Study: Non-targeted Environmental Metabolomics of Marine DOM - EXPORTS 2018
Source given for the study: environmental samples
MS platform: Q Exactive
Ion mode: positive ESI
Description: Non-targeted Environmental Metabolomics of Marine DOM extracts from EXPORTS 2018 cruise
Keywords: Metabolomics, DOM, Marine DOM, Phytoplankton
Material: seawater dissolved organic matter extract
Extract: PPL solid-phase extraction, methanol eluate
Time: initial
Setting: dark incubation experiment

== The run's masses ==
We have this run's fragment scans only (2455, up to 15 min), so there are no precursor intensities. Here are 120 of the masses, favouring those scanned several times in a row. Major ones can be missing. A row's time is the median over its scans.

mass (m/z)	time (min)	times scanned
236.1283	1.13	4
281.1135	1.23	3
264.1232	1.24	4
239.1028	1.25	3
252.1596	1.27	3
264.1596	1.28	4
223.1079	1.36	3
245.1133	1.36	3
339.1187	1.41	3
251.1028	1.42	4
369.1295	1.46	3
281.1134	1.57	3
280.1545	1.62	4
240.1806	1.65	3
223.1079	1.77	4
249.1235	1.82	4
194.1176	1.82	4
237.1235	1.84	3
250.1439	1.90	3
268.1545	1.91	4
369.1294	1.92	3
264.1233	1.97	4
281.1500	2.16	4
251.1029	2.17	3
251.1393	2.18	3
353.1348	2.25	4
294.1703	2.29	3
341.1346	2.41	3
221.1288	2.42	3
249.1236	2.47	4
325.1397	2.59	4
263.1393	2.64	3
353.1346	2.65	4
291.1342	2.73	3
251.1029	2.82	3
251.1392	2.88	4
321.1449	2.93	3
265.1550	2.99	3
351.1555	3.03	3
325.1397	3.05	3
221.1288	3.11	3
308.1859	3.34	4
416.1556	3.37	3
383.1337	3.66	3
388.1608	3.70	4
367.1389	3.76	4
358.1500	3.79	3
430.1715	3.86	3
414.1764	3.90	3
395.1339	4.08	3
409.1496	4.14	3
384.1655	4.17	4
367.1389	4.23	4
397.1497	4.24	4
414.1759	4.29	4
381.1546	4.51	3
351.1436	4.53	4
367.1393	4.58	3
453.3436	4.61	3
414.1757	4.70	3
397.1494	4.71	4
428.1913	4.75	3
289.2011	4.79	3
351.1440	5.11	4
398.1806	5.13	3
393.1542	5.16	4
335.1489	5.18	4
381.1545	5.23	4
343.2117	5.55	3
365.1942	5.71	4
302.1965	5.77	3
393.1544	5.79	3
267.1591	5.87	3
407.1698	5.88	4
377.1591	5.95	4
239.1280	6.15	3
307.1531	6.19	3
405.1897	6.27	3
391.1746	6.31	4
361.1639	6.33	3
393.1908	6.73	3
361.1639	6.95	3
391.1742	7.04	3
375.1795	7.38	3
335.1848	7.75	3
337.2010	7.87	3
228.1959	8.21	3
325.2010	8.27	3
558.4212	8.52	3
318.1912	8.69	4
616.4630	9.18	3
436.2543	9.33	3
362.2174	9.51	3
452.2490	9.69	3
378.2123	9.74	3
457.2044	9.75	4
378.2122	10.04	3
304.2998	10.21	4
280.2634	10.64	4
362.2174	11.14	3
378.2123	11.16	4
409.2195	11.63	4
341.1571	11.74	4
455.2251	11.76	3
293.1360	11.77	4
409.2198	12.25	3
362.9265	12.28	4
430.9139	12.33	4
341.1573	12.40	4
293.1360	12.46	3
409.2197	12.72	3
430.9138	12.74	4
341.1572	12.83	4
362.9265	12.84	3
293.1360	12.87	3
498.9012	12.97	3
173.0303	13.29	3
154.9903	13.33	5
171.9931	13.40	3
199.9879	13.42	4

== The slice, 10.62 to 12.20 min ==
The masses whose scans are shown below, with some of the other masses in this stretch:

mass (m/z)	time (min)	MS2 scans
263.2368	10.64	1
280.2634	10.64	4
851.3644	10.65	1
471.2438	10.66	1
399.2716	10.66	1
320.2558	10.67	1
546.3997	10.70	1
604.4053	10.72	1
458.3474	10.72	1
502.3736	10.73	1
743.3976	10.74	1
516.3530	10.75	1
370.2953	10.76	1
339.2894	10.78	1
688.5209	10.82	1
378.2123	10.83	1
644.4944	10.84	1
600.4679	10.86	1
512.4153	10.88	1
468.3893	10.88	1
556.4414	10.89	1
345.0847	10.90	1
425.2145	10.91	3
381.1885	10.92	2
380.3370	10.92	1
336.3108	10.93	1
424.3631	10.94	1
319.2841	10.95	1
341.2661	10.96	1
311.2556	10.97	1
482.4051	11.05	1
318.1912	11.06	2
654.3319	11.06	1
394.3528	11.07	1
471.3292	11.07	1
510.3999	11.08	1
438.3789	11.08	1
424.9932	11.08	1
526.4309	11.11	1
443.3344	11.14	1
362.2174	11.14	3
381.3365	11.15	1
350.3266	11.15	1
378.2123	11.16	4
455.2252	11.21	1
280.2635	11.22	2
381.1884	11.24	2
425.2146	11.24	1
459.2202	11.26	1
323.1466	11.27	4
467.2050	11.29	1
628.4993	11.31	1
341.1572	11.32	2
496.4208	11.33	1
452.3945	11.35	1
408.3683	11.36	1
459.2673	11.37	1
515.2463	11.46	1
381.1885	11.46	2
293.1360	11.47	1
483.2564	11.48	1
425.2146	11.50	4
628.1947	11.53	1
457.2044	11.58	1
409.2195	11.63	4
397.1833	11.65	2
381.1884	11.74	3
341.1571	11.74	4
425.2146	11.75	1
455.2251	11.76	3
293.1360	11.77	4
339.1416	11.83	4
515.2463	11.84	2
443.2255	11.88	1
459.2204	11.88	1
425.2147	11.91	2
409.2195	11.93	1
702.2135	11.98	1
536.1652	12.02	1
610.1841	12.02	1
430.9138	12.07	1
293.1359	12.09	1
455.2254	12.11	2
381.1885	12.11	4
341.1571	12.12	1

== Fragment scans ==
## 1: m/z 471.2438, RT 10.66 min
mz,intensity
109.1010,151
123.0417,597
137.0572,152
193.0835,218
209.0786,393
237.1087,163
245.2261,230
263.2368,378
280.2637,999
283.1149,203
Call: By mass alone: 109.1010 C8H13+.

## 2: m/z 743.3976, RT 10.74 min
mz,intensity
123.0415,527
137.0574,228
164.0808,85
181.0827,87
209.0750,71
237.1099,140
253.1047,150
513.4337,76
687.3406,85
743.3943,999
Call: Tentative composition C39H60NaO12+.
Fragment ions:
- 743.3943 C39H60NaO12+ precursor
- 253.1047 C11H18NaO5+
- 237.1099 C11H18NaO4+
- 181.0827 C8H14NaO3+
- 137.0574 C6H10NaO2+
- 123.0415 C5H8NaO2+

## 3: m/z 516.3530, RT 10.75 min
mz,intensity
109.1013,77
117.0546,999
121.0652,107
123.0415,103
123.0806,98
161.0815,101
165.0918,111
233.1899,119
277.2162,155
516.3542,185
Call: Ion C27H50NO8+, likely [M+NH4]+ of C27H46O8; structure open.
Fragment ions:
- 516.3542 C27H50NO8+ precursor
- 277.2162 C18H29O2+
- 233.1899 C16H25O+
- 165.0918 C10H13O2+
- 161.0815 C7H13O4+
- 121.0652 C8H9O+
- 117.0546 C5H9O3+
- 109.1013 C8H13+

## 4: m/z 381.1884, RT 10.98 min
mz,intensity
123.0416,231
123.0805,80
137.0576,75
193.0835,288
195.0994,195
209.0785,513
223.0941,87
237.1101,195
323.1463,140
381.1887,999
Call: Ion C18H30NaO7+, likely [M+Na]+ of C18H30O7; structure open.
Fragment ions:
- 381.1887 C18H30NaO7+ precursor
- 323.1463 C15H24NaO6+
- 237.1101 C11H18NaO4+
- 223.0941 C10H16NaO4+
- 209.0785 C9H14NaO4+
- 195.0994 C9H16NaO3+
- 193.0835 C9H14NaO3+
- 137.0576 C6H10NaO2+
- 123.0416 C5H8NaO2+

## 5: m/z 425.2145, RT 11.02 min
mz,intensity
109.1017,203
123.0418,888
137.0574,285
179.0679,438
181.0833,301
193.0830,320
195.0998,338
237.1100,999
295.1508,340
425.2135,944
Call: Ion C20H34NaO8+, likely [M+Na]+ of C20H34O8; structure open.
Fragment ions:
- 425.2135 C20H34NaO8+ precursor
- 295.1508 C14H24NaO5+
- 237.1100 C11H18NaO4+
- 195.0998 C9H16NaO3+
- 193.0830 C9H14NaO3+
- 181.0833 C8H14NaO3+
- 179.0679 C8H12NaO3+
- 137.0574 C6H10NaO2+
- 123.0418 C5H8NaO2+
- 109.1017 C8H13+

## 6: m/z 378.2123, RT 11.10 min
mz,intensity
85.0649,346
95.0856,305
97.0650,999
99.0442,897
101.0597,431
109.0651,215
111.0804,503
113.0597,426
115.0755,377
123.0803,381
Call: Ion formula C17H32NO8+; adduct and structure open.
Fragment ions:
- 115.0755 C6H11O2+
- 113.0597 C6H9O2+
- 111.0804 C7H11O+
- 109.0651 C7H9O+
- 101.0597 C5H9O2+
- 99.0442 C5H7O2+
- 97.0650 C6H9O+
- 95.0856 C7H11+
- 85.0649 C5H9O+
Structure candidates for C17H28O8 [M+NH4]+, most likely first:
- C(OCC(COCC1CO1)(COCC1CO1)COCC1CO1)C1CO1, p=0.25
- not listed, p=0.75

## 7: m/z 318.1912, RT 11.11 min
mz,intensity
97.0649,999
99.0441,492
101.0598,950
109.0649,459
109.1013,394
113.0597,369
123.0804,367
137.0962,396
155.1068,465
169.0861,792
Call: Ion formula C15H28NO6+; adduct and structure open.
Fragment ions:
- 169.0861 C9H13O3+
- 155.1068 C9H15O2+
- 137.0962 C9H13O+
- 113.0597 C6H9O2+
- 109.1013 C8H13+
- 109.0649 C7H9O+
- 101.0598 C5H9O2+
- 99.0441 C5H7O2+
- 97.0649 C6H9O+

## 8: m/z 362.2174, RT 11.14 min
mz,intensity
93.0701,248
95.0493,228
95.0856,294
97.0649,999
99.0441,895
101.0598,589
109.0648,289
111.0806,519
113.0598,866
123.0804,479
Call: Ion C17H32NO7+, likely [M+NH4]+ of C17H28O7; structure open.
Fragment ions:
- 113.0598 C6H9O2+
- 111.0806 C7H11O+
- 109.0648 C7H9O+
- 101.0598 C5H9O2+
- 99.0441 C5H7O2+
- 97.0649 C6H9O+
- 95.0856 C7H11+
- 95.0493 C6H7O+
- 93.0701 C7H9+

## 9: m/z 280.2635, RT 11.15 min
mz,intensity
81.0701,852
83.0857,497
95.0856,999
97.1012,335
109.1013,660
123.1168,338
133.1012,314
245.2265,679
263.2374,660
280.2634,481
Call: Ion formula C18H34NO+; adduct and structure open. Likely class: Fatty Acyls.
Fragment ions:
- 280.2634 C18H34NO+ precursor
- 263.2374 C18H31O+
- 245.2265 C18H29+
- 133.1012 C10H13+
- 123.1168 C9H15+
- 109.1013 C8H13+
- 97.1012 C7H13+
- 95.0856 C7H11+
- 83.0857 C6H11+
- 81.0701 C6H9+

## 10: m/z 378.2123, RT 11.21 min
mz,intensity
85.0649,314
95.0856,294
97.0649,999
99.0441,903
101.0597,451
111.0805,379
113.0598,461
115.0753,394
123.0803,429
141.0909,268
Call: Ion formula C17H32NO8+; adduct and structure open.
Fragment ions:
- 141.0909 C8H13O2+
- 115.0753 C6H11O2+
- 113.0598 C6H9O2+
- 111.0805 C7H11O+
- 101.0597 C5H9O2+
- 99.0441 C5H7O2+
- 97.0649 C6H9O+
- 95.0856 C7H11+
- 85.0649 C5H9O+

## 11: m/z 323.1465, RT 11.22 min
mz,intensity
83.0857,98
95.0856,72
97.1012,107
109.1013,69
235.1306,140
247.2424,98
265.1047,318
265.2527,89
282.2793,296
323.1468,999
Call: Ion C15H24NaO6+, likely [M+Na]+ of C15H24O6; structure open.
Fragment ions:
- 323.1468 C15H24NaO6+ precursor
- 265.1047 C12H18NaO5+
- 235.1306 C12H20NaO3+
- 109.1013 C8H13+
- 97.1012 C7H13+
- 95.0856 C7H11+
- 83.0857 C6H11+

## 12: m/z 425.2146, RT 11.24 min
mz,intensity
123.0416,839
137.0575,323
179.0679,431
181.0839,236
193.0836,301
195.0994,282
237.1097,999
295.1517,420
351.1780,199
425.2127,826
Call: Ion C20H34NaO8+, likely [M+Na]+ of C20H34O8; structure open.
Fragment ions:
- 425.2127 C20H34NaO8+ precursor
- 351.1780 C17H28NaO6+
- 295.1517 C14H24NaO5+
- 237.1097 C11H18NaO4+
- 195.0994 C9H16NaO3+
- 193.0836 C9H14NaO3+
- 181.0839 C8H14NaO3+
- 179.0679 C8H12NaO3+
- 137.0575 C6H10NaO2+
- 123.0416 C5H8NaO2+

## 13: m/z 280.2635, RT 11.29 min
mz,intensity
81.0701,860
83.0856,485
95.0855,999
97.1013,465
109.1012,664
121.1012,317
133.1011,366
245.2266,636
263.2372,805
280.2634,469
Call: Ion formula C18H34NO+; adduct and structure open.
Fragment ions:
- 280.2634 C18H34NO+ precursor
- 263.2372 C18H31O+
- 245.2266 C18H29+
- 133.1011 C10H13+
- 121.1012 C9H13+
- 109.1012 C8H13+
- 97.1013 C7H13+
- 95.0855 C7H11+
- 83.0856 C6H11+
- 81.0701 C6H9+

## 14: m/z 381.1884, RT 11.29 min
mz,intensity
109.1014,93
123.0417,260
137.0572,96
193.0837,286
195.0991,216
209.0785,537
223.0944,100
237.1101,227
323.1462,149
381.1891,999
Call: Ion C18H30NaO7+, likely [M+Na]+ of C18H30O7; structure open.
Fragment ions:
- 381.1891 C18H30NaO7+ precursor
- 323.1462 C15H24NaO6+
- 237.1101 C11H18NaO4+
- 223.0944 C10H16NaO4+
- 209.0785 C9H14NaO4+
- 195.0991 C9H16NaO3+
- 193.0837 C9H14NaO3+
- 137.0572 C6H10NaO2+
- 123.0417 C5H8NaO2+
- 109.1014 C8H13+

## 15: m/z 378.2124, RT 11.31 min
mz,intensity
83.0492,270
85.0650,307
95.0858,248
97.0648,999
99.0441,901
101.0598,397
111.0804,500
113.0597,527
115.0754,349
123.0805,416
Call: Ion formula C17H32NO8+; adduct and structure open.
Fragment ions:
- 115.0754 C6H11O2+
- 113.0597 C6H9O2+
- 111.0804 C7H11O+
- 101.0598 C5H9O2+
- 99.0441 C5H7O2+
- 97.0648 C6H9O+
- 95.0858 C7H11+
- 85.0650 C5H9O+
- 83.0492 C5H7O+
Structure candidates for C17H28O8 [M+NH4]+, most likely first:
- C(OCC(COCC1CO1)(COCC1CO1)COCC1CO1)C1CO1, p=0.25
- not listed, p=0.75

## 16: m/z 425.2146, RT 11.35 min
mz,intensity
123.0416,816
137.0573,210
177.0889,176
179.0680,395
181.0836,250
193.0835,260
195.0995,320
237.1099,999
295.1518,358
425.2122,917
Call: Ion C20H34NaO8+, likely [M+Na]+ of C20H34O8; structure open.
Fragment ions:
- 425.2122 C20H34NaO8+ precursor
- 295.1518 C14H24NaO5+
- 237.1099 C11H18NaO4+
- 195.0995 C9H16NaO3+
- 193.0835 C9H14NaO3+
- 181.0836 C8H14NaO3+
- 179.0680 C8H12NaO3+
- 177.0889 C9H14NaO2+
- 137.0573 C6H10NaO2+
- 123.0416 C5H8NaO2+

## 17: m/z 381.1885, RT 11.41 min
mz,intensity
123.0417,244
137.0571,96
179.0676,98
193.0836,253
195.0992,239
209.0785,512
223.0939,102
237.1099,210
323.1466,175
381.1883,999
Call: Ion C18H30NaO7+, likely [M+Na]+ of C18H30O7; structure open.
Fragment ions:
- 381.1883 C18H30NaO7+ precursor
- 323.1466 C15H24NaO6+
- 237.1099 C11H18NaO4+
- 223.0939 C10H16NaO4+
- 209.0785 C9H14NaO4+
- 195.0992 C9H16NaO3+
- 193.0836 C9H14NaO3+
- 179.0676 C8H12NaO3+
- 137.0571 C6H10NaO2+
- 123.0417 C5H8NaO2+

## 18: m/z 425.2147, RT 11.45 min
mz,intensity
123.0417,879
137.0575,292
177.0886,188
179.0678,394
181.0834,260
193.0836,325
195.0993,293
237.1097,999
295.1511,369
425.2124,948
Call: Ion C20H34NaO8+, likely [M+Na]+ of C20H34O8; structure open.
Fragment ions:
- 425.2124 C20H34NaO8+ precursor
- 295.1511 C14H24NaO5+
- 237.1097 C11H18NaO4+
- 195.0993 C9H16NaO3+
- 193.0836 C9H14NaO3+
- 181.0834 C8H14NaO3+
- 179.0678 C8H12NaO3+
- 177.0886 C9H14NaO2+
- 137.0575 C6H10NaO2+
- 123.0417 C5H8NaO2+

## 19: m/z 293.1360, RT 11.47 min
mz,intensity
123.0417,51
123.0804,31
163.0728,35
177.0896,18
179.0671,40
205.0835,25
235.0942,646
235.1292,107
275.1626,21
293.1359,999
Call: Ion C14H22NaO5+, likely [M+Na]+ of C14H22O5; structure open.
Fragment ions:
- 293.1359 C14H22NaO5+ precursor
- 235.0942 C11H16NaO4+
- 179.0671 C8H12NaO3+
- 163.0728 C8H12NaO2+
- 123.0417 C5H8NaO2+

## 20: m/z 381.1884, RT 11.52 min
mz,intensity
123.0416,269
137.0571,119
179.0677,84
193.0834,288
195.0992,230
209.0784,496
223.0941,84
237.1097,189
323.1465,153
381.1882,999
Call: Ion C18H30NaO7+, likely [M+Na]+ of C18H30O7; structure open.
Fragment ions:
- 381.1882 C18H30NaO7+ precursor
- 323.1465 C15H24NaO6+
- 237.1097 C11H18NaO4+
- 223.0941 C10H16NaO4+
- 209.0784 C9H14NaO4+
- 195.0992 C9H16NaO3+
- 193.0834 C9H14NaO3+
- 179.0677 C8H12NaO3+
- 137.0571 C6H10NaO2+
- 123.0416 C5H8NaO2+

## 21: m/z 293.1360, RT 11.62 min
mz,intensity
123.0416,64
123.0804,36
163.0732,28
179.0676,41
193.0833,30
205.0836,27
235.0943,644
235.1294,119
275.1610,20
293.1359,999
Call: Ion C14H22NaO5+, likely [M+Na]+ of C14H22O5; structure open.
Fragment ions:
- 293.1359 C14H22NaO5+ precursor
- 235.0943 C11H16NaO4+
- 205.0836 C10H14NaO3+
- 193.0833 C9H14NaO3+
- 179.0676 C8H12NaO3+
- 163.0732 C8H12NaO2+
- 123.0416 C5H8NaO2+

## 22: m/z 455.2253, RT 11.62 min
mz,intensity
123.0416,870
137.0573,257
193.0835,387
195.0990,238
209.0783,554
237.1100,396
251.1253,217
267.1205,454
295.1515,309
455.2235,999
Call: Ion C21H36NaO9+, likely [M+Na]+ of C21H36O9; structure open.
Fragment ions:
- 455.2235 C21H36NaO9+ precursor
- 295.1515 C14H24NaO5+
- 267.1205 C12H20NaO5+
- 251.1253 C12H20NaO4+
- 237.1100 C11H18NaO4+
- 209.0783 C9H14NaO4+
- 195.0990 C9H16NaO3+
- 193.0835 C9H14NaO3+
- 137.0573 C6H10NaO2+
- 123.0416 C5H8NaO2+

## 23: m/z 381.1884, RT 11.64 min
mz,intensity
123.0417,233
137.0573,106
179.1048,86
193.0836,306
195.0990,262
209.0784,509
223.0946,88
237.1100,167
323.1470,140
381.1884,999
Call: Ion C18H30NaO7+, likely [M+Na]+ of C18H30O7; structure open.
Fragment ions:
- 381.1884 C18H30NaO7+ precursor
- 323.1470 C15H24NaO6+
- 237.1100 C11H18NaO4+
- 223.0946 C10H16NaO4+
- 209.0784 C9H14NaO4+
- 195.0990 C9H16NaO3+
- 193.0836 C9H14NaO3+
- 179.1048 C9H16NaO2+
- 137.0573 C6H10NaO2+
- 123.0417 C5H8NaO2+

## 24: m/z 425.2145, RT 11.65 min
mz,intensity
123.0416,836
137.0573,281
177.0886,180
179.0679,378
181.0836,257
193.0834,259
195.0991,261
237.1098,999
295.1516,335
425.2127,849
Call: Ion C20H34NaO8+, likely [M+Na]+ of C20H34O8; structure open.
Fragment ions:
- 425.2127 C20H34NaO8+ precursor
- 295.1516 C14H24NaO5+
- 237.1098 C11H18NaO4+
- 195.0991 C9H16NaO3+
- 193.0834 C9H14NaO3+
- 181.0836 C8H14NaO3+
- 179.0679 C8H12NaO3+
- 177.0886 C9H14NaO2+
- 137.0573 C6H10NaO2+
- 123.0416 C5H8NaO2+

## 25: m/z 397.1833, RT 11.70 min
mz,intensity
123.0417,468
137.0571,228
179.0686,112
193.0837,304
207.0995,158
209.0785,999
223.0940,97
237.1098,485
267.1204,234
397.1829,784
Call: Ion C18H30NaO8+, likely [M+Na]+ of C18H30O8; structure open.
Fragment ions:
- 397.1829 C18H30NaO8+ precursor
- 267.1204 C12H20NaO5+
- 237.1098 C11H18NaO4+
- 223.0940 C10H16NaO4+
- 209.0785 C9H14NaO4+
- 207.0995 C10H16NaO3+
- 193.0837 C9H14NaO3+
- 179.0686 C8H12NaO3+
- 137.0571 C6H10NaO2+
- 123.0417 C5H8NaO2+

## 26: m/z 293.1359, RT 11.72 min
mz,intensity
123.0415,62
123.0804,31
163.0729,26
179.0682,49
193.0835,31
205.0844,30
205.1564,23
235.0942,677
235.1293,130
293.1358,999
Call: Ion C14H22NaO5+, likely [M+Na]+ of C14H22O5; structure open.
Fragment ions:
- 293.1358 C14H22NaO5+ precursor
- 235.0942 C11H16NaO4+
- 205.0844 C10H14NaO3+
- 193.0835 C9H14NaO3+
- 179.0682 C8H12NaO3+
- 123.0415 C5H8NaO2+

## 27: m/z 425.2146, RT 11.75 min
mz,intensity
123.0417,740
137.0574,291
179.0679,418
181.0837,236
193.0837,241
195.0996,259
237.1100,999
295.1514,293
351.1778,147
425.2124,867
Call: Ion C20H34NaO8+, likely [M+Na]+ of C20H34O8; structure open.
Fragment ions:
- 425.2124 C20H34NaO8+ precursor
- 351.1778 C17H28NaO6+
- 295.1514 C14H24NaO5+
- 237.1100 C11H18NaO4+
- 195.0996 C9H16NaO3+
- 193.0837 C9H14NaO3+
- 181.0837 C8H14NaO3+
- 179.0679 C8H12NaO3+
- 137.0574 C6H10NaO2+
- 123.0417 C5H8NaO2+

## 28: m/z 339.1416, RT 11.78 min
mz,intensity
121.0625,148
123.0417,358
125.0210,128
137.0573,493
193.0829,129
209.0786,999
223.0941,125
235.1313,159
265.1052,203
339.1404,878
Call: Ion C15H24NaO7+, likely [M+Na]+ of C15H24O7; structure open.
Fragment ions:
- 339.1404 C15H24NaO7+ precursor
- 265.1052 C12H18NaO5+
- 235.1313 C12H20NaO3+
- 223.0941 C10H16NaO4+
- 209.0786 C9H14NaO4+
- 193.0829 C9H14NaO3+
- 137.0573 C6H10NaO2+
- 125.0210 C4H6NaO3+
- 123.0417 C5H8NaO2+
- 121.0625 C6H10NaO+

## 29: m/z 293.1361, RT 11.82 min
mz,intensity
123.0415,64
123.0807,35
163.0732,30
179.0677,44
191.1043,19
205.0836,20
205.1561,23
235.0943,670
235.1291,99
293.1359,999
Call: Ion C14H22NaO5+, likely [M+Na]+ of C14H22O5; structure open.
Fragment ions:
- 293.1359 C14H22NaO5+ precursor
- 235.0943 C11H16NaO4+
- 179.0677 C8H12NaO3+
- 163.0732 C8H12NaO2+
- 123.0415 C5H8NaO2+

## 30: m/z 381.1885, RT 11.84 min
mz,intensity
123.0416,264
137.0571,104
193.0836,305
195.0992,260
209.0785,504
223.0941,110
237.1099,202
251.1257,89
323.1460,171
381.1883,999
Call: Ion C18H30NaO7+, likely [M+Na]+ of C18H30O7; structure open.
Fragment ions:
- 381.1883 C18H30NaO7+ precursor
- 323.1460 C15H24NaO6+
- 251.1257 C12H20NaO4+
- 237.1099 C11H18NaO4+
- 223.0941 C10H16NaO4+
- 209.0785 C9H14NaO4+
- 195.0992 C9H16NaO3+
- 193.0836 C9H14NaO3+
- 137.0571 C6H10NaO2+
- 123.0416 C5H8NaO2+

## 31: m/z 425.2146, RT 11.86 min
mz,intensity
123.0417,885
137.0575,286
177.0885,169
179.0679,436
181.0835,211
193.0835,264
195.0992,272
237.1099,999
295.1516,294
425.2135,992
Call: Ion C20H34NaO8+, likely [M+Na]+ of C20H34O8; structure open.
Fragment ions:
- 425.2135 C20H34NaO8+ precursor
- 295.1516 C14H24NaO5+
- 237.1099 C11H18NaO4+
- 195.0992 C9H16NaO3+
- 193.0835 C9H14NaO3+
- 181.0835 C8H14NaO3+
- 179.0679 C8H12NaO3+
- 177.0885 C9H14NaO2+
- 137.0575 C6H10NaO2+
- 123.0417 C5H8NaO2+

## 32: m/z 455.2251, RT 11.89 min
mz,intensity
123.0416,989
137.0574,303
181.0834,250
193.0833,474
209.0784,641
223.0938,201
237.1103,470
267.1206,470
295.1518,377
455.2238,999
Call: Ion C21H36NaO9+, likely [M+Na]+ of C21H36O9; structure open.
Fragment ions:
- 455.2238 C21H36NaO9+ precursor
- 295.1518 C14H24NaO5+
- 267.1206 C12H20NaO5+
- 237.1103 C11H18NaO4+
- 223.0938 C10H16NaO4+
- 209.0784 C9H14NaO4+
- 193.0833 C9H14NaO3+
- 181.0834 C8H14NaO3+
- 137.0574 C6H10NaO2+
- 123.0416 C5H8NaO2+

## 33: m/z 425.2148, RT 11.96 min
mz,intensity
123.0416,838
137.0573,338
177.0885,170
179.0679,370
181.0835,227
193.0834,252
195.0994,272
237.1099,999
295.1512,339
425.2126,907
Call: Ion C20H34NaO8+, likely [M+Na]+ of C20H34O8; structure open.
Fragment ions:
- 425.2126 C20H34NaO8+ precursor
- 295.1512 C14H24NaO5+
- 237.1099 C11H18NaO4+
- 195.0994 C9H16NaO3+
- 193.0834 C9H14NaO3+
- 181.0835 C8H14NaO3+
- 179.0679 C8H12NaO3+
- 177.0885 C9H14NaO2+
- 137.0573 C6H10NaO2+
- 123.0416 C5H8NaO2+

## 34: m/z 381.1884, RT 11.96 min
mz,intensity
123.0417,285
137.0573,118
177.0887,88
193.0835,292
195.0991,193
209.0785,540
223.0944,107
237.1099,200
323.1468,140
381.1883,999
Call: Ion C18H30NaO7+, likely [M+Na]+ of C18H30O7; structure open.
Fragment ions:
- 381.1883 C18H30NaO7+ precursor
- 323.1468 C15H24NaO6+
- 237.1099 C11H18NaO4+
- 223.0944 C10H16NaO4+
- 209.0785 C9H14NaO4+
- 195.0991 C9H16NaO3+
- 193.0835 C9H14NaO3+
- 177.0887 C9H14NaO2+
- 137.0573 C6H10NaO2+
- 123.0417 C5H8NaO2+

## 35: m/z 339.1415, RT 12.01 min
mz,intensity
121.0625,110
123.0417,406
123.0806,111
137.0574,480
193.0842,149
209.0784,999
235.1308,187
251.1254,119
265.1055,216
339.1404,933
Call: Ion C15H24NaO7+, likely [M+Na]+ of C15H24O7; structure open.
Fragment ions:
- 339.1404 C15H24NaO7+ precursor
- 265.1055 C12H18NaO5+
- 251.1254 C12H20NaO4+
- 235.1308 C12H20NaO3+
- 209.0784 C9H14NaO4+
- 193.0842 C9H14NaO3+
- 137.0574 C6H10NaO2+
- 123.0417 C5H8NaO2+
- 121.0625 C6H10NaO+

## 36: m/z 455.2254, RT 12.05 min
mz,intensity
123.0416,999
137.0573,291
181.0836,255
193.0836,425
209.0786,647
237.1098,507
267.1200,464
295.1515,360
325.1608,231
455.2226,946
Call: Ion C21H36NaO9+, likely [M+Na]+ of C21H36O9; structure open.
Fragment ions:
- 455.2226 C21H36NaO9+ precursor
- 295.1515 C14H24NaO5+
- 267.1200 C12H20NaO5+
- 237.1098 C11H18NaO4+
- 209.0786 C9H14NaO4+
- 193.0836 C9H14NaO3+
- 181.0836 C8H14NaO3+
- 137.0573 C6H10NaO2+
- 123.0416 C5H8NaO2+

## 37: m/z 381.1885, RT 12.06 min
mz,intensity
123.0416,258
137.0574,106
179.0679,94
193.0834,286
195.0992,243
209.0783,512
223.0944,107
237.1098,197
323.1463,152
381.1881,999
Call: Ion C18H30NaO7+, likely [M+Na]+ of C18H30O7; structure open.
Fragment ions:
- 381.1881 C18H30NaO7+ precursor
- 323.1463 C15H24NaO6+
- 237.1098 C11H18NaO4+
- 223.0944 C10H16NaO4+
- 209.0783 C9H14NaO4+
- 195.0992 C9H16NaO3+
- 193.0834 C9H14NaO3+
- 179.0679 C8H12NaO3+
- 137.0574 C6H10NaO2+
- 123.0416 C5H8NaO2+

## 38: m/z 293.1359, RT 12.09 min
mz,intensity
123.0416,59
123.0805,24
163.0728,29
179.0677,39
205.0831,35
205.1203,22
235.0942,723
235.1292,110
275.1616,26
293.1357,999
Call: Ion C14H22NaO5+, likely [M+Na]+ of C14H22O5; structure open.
Fragment ions:
- 293.1357 C14H22NaO5+ precursor
- 235.0942 C11H16NaO4+
- 205.0831 C10H14NaO3+
- 179.0677 C8H12NaO3+
- 163.0728 C8H12NaO2+
- 123.0416 C5H8NaO2+

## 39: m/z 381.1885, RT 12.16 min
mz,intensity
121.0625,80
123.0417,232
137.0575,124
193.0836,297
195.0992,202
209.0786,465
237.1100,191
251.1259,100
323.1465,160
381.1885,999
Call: Ion C18H30NaO7+, likely [M+Na]+ of C18H30O7; structure open.
Fragment ions:
- 381.1885 C18H30NaO7+ precursor
- 323.1465 C15H24NaO6+
- 251.1259 C12H20NaO4+
- 237.1100 C11H18NaO4+
- 209.0786 C9H14NaO4+
- 195.0992 C9H16NaO3+
- 193.0836 C9H14NaO3+
- 137.0575 C6H10NaO2+
- 123.0417 C5H8NaO2+
- 121.0625 C6H10NaO+

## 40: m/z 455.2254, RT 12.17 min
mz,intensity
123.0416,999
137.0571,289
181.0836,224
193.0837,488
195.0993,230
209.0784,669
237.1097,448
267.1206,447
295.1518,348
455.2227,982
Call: Ion C21H36NaO9+, likely [M+Na]+ of C21H36O9; structure open.
Fragment ions:
- 455.2227 C21H36NaO9+ precursor
- 295.1518 C14H24NaO5+
- 267.1206 C12H20NaO5+
- 237.1097 C11H18NaO4+
- 209.0784 C9H14NaO4+
- 195.0993 C9H16NaO3+
- 193.0837 C9H14NaO3+
- 181.0836 C8H14NaO3+
- 137.0571 C6H10NaO2+
- 123.0416 C5H8NaO2+

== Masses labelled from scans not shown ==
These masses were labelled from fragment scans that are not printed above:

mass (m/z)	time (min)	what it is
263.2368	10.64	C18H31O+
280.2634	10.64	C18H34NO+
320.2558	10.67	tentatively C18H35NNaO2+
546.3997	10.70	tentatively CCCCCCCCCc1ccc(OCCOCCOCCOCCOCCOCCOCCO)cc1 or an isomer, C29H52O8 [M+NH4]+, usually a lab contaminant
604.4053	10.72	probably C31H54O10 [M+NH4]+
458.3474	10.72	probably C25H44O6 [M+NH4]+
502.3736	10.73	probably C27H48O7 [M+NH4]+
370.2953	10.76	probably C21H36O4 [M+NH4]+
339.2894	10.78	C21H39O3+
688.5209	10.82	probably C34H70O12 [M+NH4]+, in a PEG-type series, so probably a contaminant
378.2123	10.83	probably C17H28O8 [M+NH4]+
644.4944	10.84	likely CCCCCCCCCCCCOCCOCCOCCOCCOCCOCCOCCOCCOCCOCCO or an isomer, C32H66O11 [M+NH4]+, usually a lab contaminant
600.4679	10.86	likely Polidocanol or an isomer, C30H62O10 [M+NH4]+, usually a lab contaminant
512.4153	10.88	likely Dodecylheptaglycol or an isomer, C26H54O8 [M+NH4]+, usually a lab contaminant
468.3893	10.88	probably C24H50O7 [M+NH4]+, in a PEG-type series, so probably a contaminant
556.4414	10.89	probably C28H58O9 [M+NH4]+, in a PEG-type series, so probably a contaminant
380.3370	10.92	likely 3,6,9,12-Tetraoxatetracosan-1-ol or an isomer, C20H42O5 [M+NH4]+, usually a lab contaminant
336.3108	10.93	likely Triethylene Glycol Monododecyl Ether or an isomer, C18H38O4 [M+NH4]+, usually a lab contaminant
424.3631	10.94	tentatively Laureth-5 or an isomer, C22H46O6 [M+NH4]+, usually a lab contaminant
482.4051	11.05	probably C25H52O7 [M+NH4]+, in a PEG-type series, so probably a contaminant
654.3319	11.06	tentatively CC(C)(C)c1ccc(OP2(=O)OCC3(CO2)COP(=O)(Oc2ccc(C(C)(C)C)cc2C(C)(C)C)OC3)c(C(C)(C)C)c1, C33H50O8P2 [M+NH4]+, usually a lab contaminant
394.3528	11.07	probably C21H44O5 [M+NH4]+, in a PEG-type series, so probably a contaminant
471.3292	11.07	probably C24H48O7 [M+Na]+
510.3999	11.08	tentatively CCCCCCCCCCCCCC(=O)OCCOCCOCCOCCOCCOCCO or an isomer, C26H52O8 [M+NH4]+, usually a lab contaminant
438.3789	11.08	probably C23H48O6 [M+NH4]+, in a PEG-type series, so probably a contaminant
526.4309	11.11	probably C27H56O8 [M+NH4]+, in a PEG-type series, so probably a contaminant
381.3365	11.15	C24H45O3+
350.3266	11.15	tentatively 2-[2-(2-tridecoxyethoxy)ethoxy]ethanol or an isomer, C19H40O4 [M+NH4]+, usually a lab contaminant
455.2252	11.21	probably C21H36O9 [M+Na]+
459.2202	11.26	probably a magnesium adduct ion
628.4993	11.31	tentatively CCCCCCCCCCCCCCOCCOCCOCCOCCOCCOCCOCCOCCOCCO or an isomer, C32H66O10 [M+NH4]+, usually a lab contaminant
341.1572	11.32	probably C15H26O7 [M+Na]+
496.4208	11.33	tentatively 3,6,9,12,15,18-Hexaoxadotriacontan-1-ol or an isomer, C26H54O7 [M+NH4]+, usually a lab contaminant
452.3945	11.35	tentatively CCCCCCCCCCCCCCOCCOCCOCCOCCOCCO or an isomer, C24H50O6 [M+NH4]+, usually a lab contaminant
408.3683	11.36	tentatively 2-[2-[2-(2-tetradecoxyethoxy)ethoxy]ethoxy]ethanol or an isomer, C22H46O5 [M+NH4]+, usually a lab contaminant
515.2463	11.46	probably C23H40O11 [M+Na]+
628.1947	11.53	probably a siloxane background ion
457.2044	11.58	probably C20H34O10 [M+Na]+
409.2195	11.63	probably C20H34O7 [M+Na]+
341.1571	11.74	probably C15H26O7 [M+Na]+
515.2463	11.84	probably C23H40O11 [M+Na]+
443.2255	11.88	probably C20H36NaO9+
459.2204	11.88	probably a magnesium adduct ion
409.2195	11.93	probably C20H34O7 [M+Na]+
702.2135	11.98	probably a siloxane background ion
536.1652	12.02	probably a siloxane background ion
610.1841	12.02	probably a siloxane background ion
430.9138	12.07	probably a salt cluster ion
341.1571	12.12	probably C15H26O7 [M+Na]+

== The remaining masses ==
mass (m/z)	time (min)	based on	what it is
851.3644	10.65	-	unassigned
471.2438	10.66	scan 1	unassigned
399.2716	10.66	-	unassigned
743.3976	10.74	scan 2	tentatively C39H60NaO12+
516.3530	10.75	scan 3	probably C27H46O8 [M+NH4]+
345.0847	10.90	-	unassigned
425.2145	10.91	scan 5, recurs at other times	probably C20H34O8 [M+Na]+ (perhaps background, or a peak's tail)
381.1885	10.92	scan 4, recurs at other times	probably C18H30O7 [M+Na]+ (perhaps background, or a peak's tail)
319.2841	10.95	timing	probably [M+H]+ of the molecule that gives 336.3108 (likely Triethylene Glycol Monododecyl Ether or an isomer), usually a lab contaminant
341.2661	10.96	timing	probably [M+Na]+ of the molecule that gives 336.3108 (likely Triethylene Glycol Monododecyl Ether or an isomer), usually a lab contaminant
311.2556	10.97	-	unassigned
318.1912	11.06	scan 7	C15H28NO6+
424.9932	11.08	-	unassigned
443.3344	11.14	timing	probably [M+Na]+ of the molecule that gives 438.3789 (C23H48O6), in a PEG-type series, so probably a contaminant
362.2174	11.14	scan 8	probably C17H28O7 [M+NH4]+
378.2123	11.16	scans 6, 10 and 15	C17H32NO8+
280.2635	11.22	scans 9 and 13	C18H34NO+
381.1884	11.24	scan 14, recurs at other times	probably C18H30O7 [M+Na]+ (perhaps background, or a peak's tail)
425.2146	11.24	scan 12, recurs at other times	probably C20H34O8 [M+Na]+ (perhaps background, or a peak's tail)
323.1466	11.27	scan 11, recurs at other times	probably C15H24O6 [M+Na]+ (perhaps background, or a peak's tail)
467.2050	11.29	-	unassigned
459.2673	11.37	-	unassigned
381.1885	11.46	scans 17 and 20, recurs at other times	probably C18H30O7 [M+Na]+ (perhaps background, or a peak's tail)
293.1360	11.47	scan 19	probably C14H22O5 [M+Na]+
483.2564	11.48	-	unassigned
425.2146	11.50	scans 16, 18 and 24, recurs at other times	probably C20H34O8 [M+Na]+ (perhaps background, or a peak's tail)
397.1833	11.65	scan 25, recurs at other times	probably C18H30O8 [M+Na]+ (perhaps background, or a peak's tail)
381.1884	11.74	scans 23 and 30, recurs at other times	probably C18H30O7 [M+Na]+ (perhaps background, or a peak's tail)
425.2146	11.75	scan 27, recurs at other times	probably C20H34O8 [M+Na]+ (perhaps background, or a peak's tail)
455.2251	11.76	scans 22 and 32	probably C21H36O9 [M+Na]+
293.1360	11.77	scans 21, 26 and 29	probably C14H22O5 [M+Na]+
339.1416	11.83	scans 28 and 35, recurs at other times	probably C15H24O7 [M+Na]+ (perhaps background, or a peak's tail)
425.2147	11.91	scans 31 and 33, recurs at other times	probably C20H34O8 [M+Na]+ (perhaps background, or a peak's tail)
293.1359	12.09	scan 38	probably C14H22O5 [M+Na]+
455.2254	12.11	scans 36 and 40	probably C21H36O9 [M+Na]+
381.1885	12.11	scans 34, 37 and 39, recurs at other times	probably C18H30O7 [M+Na]+ (perhaps background, or a peak's tail)

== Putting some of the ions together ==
- At 10.93 min, 3 masses probably come from one molecule, likely Triethylene Glycol Monododecyl Ether or an isomer (C18H38O4), usually a lab contaminant: 336.3108 [M+NH4]+, 319.2841 [M+H]+ and 341.2661 [M+Na]+.
- At 11.08 min, 2 masses probably come from one molecule, C23H48O6, in a PEG-type series, so probably a contaminant: 438.3789 [M+NH4]+ and 443.3344 [M+Na]+.